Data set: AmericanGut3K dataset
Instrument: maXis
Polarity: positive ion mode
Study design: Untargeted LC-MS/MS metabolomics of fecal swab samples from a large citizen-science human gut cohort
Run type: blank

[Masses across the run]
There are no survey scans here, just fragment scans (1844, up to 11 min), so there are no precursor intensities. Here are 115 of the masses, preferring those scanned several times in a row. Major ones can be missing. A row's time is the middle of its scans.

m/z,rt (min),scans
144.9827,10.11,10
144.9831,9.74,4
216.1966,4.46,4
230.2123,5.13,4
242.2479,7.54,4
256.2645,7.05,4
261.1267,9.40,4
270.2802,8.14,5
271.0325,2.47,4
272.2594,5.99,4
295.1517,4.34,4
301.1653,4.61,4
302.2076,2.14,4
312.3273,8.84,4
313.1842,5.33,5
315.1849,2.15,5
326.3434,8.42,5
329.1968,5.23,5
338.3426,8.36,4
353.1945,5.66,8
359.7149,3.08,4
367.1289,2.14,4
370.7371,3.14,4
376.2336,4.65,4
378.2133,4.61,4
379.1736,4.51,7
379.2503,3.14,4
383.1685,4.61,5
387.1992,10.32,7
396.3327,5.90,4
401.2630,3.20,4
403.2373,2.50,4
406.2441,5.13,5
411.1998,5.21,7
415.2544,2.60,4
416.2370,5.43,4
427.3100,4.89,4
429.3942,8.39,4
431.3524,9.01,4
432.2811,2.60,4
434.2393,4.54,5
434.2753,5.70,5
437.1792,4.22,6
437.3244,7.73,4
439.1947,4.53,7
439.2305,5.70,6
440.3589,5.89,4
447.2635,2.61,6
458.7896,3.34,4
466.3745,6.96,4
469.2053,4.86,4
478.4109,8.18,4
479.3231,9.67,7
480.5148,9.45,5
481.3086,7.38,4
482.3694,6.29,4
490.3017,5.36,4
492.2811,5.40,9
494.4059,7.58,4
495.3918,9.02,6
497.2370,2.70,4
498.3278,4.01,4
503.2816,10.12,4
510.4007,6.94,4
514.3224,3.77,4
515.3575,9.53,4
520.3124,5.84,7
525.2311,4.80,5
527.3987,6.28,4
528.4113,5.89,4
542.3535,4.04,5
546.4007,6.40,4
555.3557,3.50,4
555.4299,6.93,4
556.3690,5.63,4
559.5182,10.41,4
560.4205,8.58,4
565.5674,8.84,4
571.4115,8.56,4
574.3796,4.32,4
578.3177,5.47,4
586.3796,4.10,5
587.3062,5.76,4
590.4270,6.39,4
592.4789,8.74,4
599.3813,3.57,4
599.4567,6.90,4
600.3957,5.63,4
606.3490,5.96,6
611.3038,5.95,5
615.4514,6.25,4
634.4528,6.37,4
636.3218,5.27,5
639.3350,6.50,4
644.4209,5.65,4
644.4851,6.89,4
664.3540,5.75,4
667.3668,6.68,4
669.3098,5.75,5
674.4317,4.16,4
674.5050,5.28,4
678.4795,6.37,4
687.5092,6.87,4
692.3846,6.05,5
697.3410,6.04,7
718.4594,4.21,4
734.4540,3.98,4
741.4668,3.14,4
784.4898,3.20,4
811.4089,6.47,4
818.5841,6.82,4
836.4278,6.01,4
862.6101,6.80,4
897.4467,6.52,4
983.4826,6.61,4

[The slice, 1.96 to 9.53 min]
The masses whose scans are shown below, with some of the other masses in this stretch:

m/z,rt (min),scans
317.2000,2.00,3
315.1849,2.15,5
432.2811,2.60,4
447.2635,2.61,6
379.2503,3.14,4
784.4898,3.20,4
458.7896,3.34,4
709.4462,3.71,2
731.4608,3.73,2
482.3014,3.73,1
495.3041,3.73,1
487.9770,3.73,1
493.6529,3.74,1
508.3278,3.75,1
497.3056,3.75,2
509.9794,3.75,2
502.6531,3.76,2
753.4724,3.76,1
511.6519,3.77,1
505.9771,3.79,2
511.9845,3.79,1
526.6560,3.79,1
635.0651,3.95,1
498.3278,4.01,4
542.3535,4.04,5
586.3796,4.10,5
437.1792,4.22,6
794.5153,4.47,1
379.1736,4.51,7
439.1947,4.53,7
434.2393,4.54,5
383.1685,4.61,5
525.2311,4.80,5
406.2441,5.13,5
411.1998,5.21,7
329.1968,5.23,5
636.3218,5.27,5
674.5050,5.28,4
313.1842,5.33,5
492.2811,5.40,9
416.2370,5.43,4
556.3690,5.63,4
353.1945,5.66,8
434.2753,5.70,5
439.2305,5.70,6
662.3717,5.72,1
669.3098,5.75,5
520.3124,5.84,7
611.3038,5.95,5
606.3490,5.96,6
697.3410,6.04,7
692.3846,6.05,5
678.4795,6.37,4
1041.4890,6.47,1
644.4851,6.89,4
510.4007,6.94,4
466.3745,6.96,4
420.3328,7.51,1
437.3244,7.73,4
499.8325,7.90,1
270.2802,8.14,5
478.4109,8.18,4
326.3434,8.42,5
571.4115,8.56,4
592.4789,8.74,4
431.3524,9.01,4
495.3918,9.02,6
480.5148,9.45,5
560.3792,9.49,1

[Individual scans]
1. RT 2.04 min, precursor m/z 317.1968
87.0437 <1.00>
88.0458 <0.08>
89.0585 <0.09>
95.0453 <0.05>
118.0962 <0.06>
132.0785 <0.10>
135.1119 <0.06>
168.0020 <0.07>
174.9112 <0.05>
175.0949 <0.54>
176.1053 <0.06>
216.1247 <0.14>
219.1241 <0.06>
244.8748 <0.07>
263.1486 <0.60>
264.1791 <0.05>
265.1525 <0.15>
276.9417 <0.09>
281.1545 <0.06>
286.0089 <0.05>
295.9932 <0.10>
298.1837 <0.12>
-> Fragments with one fitting formula: 135.1119 C5H15N2O2+, 118.0962 C4H12N3O+, 89.0585 C4H9O2+, 87.0437 C4H7O2+.

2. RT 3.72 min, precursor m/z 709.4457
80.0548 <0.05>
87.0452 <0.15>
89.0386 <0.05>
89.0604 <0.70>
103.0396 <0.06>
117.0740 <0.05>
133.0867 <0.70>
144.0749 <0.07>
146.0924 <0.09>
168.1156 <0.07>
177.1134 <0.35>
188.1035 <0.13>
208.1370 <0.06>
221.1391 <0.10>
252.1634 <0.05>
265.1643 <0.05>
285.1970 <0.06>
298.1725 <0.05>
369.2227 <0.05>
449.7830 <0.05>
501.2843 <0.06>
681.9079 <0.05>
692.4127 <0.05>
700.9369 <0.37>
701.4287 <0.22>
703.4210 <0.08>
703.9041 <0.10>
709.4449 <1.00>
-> Tentative composition C34H65N2O13+. Another ion of the same compound would help confirm this.

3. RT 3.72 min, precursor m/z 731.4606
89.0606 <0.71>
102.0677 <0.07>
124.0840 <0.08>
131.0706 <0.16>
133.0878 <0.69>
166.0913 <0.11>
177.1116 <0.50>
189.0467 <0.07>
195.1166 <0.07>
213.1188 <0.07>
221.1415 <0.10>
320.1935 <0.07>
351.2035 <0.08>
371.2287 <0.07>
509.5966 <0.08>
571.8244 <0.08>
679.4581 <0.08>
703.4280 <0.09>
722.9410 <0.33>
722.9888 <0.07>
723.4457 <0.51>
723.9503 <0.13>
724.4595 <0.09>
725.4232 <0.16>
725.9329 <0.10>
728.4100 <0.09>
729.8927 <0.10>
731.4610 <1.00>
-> Neutral losses: C2H4 to 703.4280. Fragments with one fitting formula: 131.0706 C6H11O3+.

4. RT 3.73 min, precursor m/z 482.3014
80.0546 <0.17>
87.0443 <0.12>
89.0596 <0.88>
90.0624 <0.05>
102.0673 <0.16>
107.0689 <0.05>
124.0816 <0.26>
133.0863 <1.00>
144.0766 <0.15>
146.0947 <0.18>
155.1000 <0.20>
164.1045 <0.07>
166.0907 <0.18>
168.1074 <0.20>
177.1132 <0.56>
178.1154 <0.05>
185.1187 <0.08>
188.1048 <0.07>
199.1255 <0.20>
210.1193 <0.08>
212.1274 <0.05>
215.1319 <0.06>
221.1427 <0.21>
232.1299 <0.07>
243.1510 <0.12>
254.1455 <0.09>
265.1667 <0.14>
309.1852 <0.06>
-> Fragments with one fitting formula: 89.0596 C4H9O2+, 87.0443 C4H7O2+.

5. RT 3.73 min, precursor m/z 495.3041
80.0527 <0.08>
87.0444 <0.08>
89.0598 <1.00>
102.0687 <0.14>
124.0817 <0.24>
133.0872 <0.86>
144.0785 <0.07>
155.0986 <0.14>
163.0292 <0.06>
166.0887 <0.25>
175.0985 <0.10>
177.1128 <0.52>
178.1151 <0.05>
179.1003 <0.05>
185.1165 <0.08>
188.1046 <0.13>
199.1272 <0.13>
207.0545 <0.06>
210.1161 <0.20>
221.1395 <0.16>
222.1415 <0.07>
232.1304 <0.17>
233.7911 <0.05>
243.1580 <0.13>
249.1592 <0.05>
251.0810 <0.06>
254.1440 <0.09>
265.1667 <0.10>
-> Fragments with one fitting formula: 89.0598 C4H9O2+, 87.0444 C4H7O2+.

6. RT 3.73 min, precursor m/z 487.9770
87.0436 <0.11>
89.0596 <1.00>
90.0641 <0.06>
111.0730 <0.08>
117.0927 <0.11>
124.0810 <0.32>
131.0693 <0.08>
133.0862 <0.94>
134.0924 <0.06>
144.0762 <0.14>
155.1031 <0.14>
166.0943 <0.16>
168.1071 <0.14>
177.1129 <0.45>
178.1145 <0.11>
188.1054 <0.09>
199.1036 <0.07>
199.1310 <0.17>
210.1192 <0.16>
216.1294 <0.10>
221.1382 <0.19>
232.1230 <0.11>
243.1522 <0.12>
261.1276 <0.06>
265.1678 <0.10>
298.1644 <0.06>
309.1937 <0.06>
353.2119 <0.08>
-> Fragments with one fitting formula: 144.0762 C5H10N3O2+, 89.0596 C4H9O2+, 87.0436 C4H7O2+.

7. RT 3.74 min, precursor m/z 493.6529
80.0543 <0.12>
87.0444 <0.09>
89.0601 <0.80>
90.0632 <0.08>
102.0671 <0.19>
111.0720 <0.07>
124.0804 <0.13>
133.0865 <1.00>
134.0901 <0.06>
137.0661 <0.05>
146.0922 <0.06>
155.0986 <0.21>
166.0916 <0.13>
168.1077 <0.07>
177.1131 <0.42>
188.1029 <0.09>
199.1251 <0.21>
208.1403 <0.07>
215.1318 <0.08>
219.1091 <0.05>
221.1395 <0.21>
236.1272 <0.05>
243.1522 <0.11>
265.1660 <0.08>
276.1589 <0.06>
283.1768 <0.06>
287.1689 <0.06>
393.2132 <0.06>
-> Fragments with one fitting formula: 89.0601 C4H9O2+, 87.0444 C4H7O2+.

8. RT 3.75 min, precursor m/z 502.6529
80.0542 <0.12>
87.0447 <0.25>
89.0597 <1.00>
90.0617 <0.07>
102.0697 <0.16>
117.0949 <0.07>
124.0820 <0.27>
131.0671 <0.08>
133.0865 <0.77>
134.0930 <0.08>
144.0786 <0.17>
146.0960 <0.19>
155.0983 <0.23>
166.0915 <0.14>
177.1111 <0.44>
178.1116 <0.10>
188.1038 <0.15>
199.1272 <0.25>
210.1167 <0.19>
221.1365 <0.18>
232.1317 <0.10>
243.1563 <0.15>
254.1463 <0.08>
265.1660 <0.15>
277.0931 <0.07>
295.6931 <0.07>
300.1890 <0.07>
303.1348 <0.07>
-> Fragments with one fitting formula: 146.0960 C10H12N+, 89.0597 C4H9O2+, 87.0447 C4H7O2+.

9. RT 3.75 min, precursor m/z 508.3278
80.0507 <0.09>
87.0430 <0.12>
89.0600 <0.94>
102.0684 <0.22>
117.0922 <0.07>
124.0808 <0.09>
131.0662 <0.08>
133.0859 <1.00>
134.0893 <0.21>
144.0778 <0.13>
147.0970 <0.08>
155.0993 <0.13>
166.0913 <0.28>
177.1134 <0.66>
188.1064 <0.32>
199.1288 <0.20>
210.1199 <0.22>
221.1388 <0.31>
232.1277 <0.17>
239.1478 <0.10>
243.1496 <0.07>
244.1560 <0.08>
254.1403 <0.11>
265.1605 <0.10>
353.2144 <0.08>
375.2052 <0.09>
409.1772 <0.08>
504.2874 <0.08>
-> Tentative composition C28H46NO7+. This scan alone may not settle the call. Estimated probability 0.78.

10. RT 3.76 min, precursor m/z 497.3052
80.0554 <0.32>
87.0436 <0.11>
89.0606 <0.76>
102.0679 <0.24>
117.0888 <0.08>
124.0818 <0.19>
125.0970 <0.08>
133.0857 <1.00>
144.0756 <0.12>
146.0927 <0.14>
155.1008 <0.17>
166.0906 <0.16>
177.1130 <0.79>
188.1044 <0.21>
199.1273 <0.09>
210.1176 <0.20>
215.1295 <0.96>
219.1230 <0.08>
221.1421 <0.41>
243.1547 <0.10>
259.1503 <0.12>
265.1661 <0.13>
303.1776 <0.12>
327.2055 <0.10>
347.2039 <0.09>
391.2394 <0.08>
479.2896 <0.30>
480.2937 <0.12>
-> Fragments with one fitting formula: 144.0756 C5H10N3O2+, 87.0436 C4H7O2+.

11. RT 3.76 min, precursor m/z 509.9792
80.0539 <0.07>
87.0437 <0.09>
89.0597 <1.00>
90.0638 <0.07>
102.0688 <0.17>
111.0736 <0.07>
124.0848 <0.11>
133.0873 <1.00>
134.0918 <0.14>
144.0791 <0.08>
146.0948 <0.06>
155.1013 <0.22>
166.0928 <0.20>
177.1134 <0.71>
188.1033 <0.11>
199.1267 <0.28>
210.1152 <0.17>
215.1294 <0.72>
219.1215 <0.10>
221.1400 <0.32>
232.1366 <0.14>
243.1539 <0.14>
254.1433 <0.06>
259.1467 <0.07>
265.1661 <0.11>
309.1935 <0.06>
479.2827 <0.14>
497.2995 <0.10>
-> Fragments with one fitting formula: 89.0597 C4H9O2+, 87.0437 C4H7O2+.

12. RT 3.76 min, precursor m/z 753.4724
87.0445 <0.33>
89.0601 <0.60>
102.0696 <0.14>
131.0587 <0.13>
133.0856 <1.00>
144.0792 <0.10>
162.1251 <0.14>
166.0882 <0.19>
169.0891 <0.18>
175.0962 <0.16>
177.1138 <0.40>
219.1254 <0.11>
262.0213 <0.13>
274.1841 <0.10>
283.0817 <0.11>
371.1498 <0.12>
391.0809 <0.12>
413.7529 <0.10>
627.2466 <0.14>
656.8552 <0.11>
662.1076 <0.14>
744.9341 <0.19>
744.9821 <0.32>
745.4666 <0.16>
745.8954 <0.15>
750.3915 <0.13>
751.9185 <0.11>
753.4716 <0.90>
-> Fragments with one fitting formula: 89.0601 C4H9O2+, 87.0445 C4H7O2+.

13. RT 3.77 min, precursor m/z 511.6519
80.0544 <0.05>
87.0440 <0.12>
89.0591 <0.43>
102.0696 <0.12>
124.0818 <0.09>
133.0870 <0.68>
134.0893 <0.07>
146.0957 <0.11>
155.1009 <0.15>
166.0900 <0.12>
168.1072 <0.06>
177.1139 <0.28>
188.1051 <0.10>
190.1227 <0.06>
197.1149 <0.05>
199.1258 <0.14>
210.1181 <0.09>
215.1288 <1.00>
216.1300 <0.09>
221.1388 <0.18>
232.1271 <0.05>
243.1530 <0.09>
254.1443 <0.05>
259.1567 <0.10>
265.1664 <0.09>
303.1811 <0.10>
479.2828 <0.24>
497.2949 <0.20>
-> Fragments with one fitting formula: 146.0957 C10H12N+, 89.0591 C4H9O2+, 87.0440 C4H7O2+.

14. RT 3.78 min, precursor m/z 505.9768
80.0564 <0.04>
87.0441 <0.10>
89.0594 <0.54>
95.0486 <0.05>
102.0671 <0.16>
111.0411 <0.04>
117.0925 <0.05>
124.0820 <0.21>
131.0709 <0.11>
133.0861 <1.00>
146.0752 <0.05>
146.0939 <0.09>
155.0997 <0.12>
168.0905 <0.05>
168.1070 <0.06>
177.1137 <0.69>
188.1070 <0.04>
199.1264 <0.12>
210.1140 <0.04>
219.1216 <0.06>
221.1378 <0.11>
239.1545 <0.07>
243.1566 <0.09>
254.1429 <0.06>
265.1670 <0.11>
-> Fragments with one fitting formula: 131.0709 C6H11O3+, 89.0594 C4H9O2+, 87.0441 C4H7O2+.

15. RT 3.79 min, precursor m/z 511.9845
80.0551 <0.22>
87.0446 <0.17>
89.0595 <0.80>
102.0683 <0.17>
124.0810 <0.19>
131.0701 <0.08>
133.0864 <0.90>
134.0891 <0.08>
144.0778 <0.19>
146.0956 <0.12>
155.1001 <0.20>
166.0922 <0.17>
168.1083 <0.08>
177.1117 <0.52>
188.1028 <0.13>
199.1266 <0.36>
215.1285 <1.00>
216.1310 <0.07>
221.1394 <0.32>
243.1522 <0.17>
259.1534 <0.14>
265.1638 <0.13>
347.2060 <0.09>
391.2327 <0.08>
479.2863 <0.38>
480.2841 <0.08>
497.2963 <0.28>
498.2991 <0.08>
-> Fragments with one fitting formula: 146.0956 C10H12N+, 89.0595 C4H9O2+, 87.0446 C4H7O2+.

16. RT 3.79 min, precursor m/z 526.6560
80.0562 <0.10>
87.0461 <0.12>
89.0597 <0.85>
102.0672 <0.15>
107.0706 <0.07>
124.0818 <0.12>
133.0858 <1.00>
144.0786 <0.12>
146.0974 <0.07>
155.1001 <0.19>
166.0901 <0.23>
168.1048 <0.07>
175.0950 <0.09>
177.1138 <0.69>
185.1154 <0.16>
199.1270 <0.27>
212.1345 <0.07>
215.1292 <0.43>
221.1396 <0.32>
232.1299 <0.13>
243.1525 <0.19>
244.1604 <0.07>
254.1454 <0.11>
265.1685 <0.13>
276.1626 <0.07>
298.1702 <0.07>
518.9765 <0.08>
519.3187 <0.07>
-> Fragments with one fitting formula: 107.0706 C4H11O3+, 89.0597 C4H9O2+.

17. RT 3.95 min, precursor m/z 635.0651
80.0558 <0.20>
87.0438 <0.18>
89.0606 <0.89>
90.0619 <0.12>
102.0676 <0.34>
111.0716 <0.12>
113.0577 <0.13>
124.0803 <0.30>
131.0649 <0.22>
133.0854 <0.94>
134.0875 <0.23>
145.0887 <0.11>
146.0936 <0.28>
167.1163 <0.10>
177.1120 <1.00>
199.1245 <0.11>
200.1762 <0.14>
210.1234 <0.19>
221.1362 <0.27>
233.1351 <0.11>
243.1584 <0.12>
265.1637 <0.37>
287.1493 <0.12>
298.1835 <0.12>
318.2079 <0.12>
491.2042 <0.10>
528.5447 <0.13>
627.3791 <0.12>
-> Fragments with one fitting formula: 87.0438 C4H7O2+.

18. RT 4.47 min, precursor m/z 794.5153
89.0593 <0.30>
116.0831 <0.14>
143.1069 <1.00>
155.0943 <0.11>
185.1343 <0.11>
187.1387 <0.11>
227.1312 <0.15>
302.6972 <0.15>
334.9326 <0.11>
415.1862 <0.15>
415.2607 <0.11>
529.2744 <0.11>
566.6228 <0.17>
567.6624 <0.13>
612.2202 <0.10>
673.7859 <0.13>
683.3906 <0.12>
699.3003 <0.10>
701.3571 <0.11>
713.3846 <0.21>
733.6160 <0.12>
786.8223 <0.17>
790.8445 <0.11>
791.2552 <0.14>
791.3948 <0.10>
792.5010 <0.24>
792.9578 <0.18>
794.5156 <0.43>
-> Fragments with one fitting formula: 143.1069 C8H15O2+, 89.0593 C4H9O2+.

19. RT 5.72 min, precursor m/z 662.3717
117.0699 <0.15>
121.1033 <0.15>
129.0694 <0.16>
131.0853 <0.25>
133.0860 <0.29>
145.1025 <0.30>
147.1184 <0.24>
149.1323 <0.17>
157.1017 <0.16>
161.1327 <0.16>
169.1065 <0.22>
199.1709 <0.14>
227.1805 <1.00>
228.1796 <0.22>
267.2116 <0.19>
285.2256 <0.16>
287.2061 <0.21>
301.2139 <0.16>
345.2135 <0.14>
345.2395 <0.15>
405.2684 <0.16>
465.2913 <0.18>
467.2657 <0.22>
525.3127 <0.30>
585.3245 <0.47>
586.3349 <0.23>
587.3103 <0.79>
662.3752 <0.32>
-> Tentative composition C32H56NO13+. Another ion of the same compound would help confirm this.

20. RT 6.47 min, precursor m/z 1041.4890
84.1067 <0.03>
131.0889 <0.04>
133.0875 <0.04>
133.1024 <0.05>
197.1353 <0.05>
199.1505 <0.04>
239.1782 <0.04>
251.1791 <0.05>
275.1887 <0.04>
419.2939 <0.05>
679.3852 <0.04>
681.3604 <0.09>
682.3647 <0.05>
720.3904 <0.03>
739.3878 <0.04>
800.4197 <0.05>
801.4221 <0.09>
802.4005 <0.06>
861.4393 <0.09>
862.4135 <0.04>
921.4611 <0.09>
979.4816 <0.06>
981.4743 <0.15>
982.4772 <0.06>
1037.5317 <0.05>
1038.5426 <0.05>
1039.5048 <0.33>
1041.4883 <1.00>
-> Fragments: 979.4816 C48H76NaO19+, 681.3604 C37H54NaO10+, 251.1791 C19H23+, 239.1782 C18H23+. Tentative composition C49H78NaO22+. Estimated probability 0.57.

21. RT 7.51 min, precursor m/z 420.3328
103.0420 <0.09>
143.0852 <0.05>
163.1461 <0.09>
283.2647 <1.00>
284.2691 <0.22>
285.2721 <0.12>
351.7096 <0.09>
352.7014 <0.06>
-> Tentative composition C22H46NO6+. Another ion of the same compound would help confirm this.

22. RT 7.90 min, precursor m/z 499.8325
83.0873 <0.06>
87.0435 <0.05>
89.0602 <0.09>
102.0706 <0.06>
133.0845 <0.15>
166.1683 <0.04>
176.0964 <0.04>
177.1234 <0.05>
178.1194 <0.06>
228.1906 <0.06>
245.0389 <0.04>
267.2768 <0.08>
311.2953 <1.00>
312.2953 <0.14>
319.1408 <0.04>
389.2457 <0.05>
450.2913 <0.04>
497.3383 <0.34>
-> Fragments with one fitting formula: 89.0602 C4H9O2+, 87.0435 C4H7O2+.

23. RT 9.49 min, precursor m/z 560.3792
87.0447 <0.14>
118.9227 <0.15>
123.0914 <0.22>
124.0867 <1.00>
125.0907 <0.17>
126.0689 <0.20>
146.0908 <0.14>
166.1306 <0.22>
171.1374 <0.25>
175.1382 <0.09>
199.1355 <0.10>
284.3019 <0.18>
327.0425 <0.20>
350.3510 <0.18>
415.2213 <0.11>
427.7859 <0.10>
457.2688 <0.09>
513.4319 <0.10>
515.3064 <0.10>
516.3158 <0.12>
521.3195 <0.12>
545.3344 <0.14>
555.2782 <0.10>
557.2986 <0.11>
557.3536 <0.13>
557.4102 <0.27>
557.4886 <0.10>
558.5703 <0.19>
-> Fragments with one fitting formula: 123.0914 C7H11N2+, 87.0447 C4H7O2+.

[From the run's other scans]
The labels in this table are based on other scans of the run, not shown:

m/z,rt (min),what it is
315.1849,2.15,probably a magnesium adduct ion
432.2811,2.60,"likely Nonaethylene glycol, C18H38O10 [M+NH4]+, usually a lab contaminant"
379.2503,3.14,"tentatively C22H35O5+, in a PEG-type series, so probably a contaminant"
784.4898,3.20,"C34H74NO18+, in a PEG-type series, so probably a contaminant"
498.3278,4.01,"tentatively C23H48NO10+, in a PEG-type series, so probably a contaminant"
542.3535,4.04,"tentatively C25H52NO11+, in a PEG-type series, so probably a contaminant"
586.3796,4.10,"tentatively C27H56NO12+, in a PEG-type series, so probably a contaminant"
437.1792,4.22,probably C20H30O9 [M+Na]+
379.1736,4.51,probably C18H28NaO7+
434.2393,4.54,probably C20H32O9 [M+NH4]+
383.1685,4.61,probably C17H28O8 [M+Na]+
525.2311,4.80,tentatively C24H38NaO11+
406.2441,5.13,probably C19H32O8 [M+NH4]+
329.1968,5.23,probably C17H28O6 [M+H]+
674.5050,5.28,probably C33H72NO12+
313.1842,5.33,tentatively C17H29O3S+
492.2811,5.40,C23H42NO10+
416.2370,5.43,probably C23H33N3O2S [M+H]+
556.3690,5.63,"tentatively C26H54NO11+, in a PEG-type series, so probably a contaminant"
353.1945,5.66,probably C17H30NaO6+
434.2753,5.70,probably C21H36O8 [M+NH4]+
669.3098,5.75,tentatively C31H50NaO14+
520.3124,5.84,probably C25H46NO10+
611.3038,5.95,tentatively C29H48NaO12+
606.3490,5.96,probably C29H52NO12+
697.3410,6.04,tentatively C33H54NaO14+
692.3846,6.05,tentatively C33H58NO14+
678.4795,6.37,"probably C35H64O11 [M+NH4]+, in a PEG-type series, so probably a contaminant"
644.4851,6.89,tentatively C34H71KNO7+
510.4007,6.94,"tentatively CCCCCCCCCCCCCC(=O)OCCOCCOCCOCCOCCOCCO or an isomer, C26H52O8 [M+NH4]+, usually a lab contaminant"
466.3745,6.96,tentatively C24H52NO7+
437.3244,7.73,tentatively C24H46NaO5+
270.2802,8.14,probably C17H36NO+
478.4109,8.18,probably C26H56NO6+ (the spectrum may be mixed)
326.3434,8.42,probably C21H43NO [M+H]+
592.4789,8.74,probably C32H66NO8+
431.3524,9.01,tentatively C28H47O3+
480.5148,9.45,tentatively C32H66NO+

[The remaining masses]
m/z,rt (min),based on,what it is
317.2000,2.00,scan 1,unknown
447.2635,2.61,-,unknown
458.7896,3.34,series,"probably an ethoxylated polymer, in a series 44.026 Da apart in neutral mass"
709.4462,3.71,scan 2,tentatively C34H65N2O13+
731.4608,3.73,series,"probably an ethoxylated polymer, in a series 44.026 Da apart in neutral mass"
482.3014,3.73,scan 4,unknown
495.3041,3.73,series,"probably an ethoxylated polymer, in a series 44.026 Da apart in neutral mass"
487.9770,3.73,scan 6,unknown
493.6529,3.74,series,"probably an ethoxylated polymer, in a series 44.026 Da apart in neutral mass"
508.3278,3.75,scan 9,"tentatively C28H46NO7+, in a PEG-type series, so probably a contaminant"
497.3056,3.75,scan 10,unknown
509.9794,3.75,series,"probably an ethoxylated polymer, in a series 44.026 Da apart in neutral mass"
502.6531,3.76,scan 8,unknown
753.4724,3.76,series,"probably an ethoxylated polymer, in a series 44.026 Da apart in neutral mass"
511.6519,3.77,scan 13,unknown
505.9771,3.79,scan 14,unknown
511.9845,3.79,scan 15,unknown
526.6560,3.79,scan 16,unknown
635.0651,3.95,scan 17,unknown
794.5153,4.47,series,"probably an ethoxylated polymer, in a series 44.026 Da apart in neutral mass"
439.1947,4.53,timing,probably [M+Na]+ of the molecule that gives 434.2393 (C20H32O9)
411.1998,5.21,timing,probably [M+Na]+ of the molecule that gives 406.2441 (C19H32O8)
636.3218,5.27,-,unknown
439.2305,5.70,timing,probably [M+Na]+ of the molecule that gives 434.2753 (C21H36O8)
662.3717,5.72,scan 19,tentatively C32H56NO13+
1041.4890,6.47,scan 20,tentatively C49H78NaO22+
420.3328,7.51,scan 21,tentatively C22H46NO6+
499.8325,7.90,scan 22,unknown
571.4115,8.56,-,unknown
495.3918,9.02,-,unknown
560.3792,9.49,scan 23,unknown

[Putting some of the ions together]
- At 4.54 min, 2 masses probably come from one molecule, C20H32O9: 434.2393 [M+NH4]+ and 439.1947 [M+Na]+.
- At 5.13 min, 2 masses probably come from one molecule, C19H32O8: 406.2441 [M+NH4]+ and 411.1998 [M+Na]+.
- At 5.70 min, 2 masses probably come from one molecule, C21H36O8: 434.2753 [M+NH4]+ and 439.2305 [M+Na]+.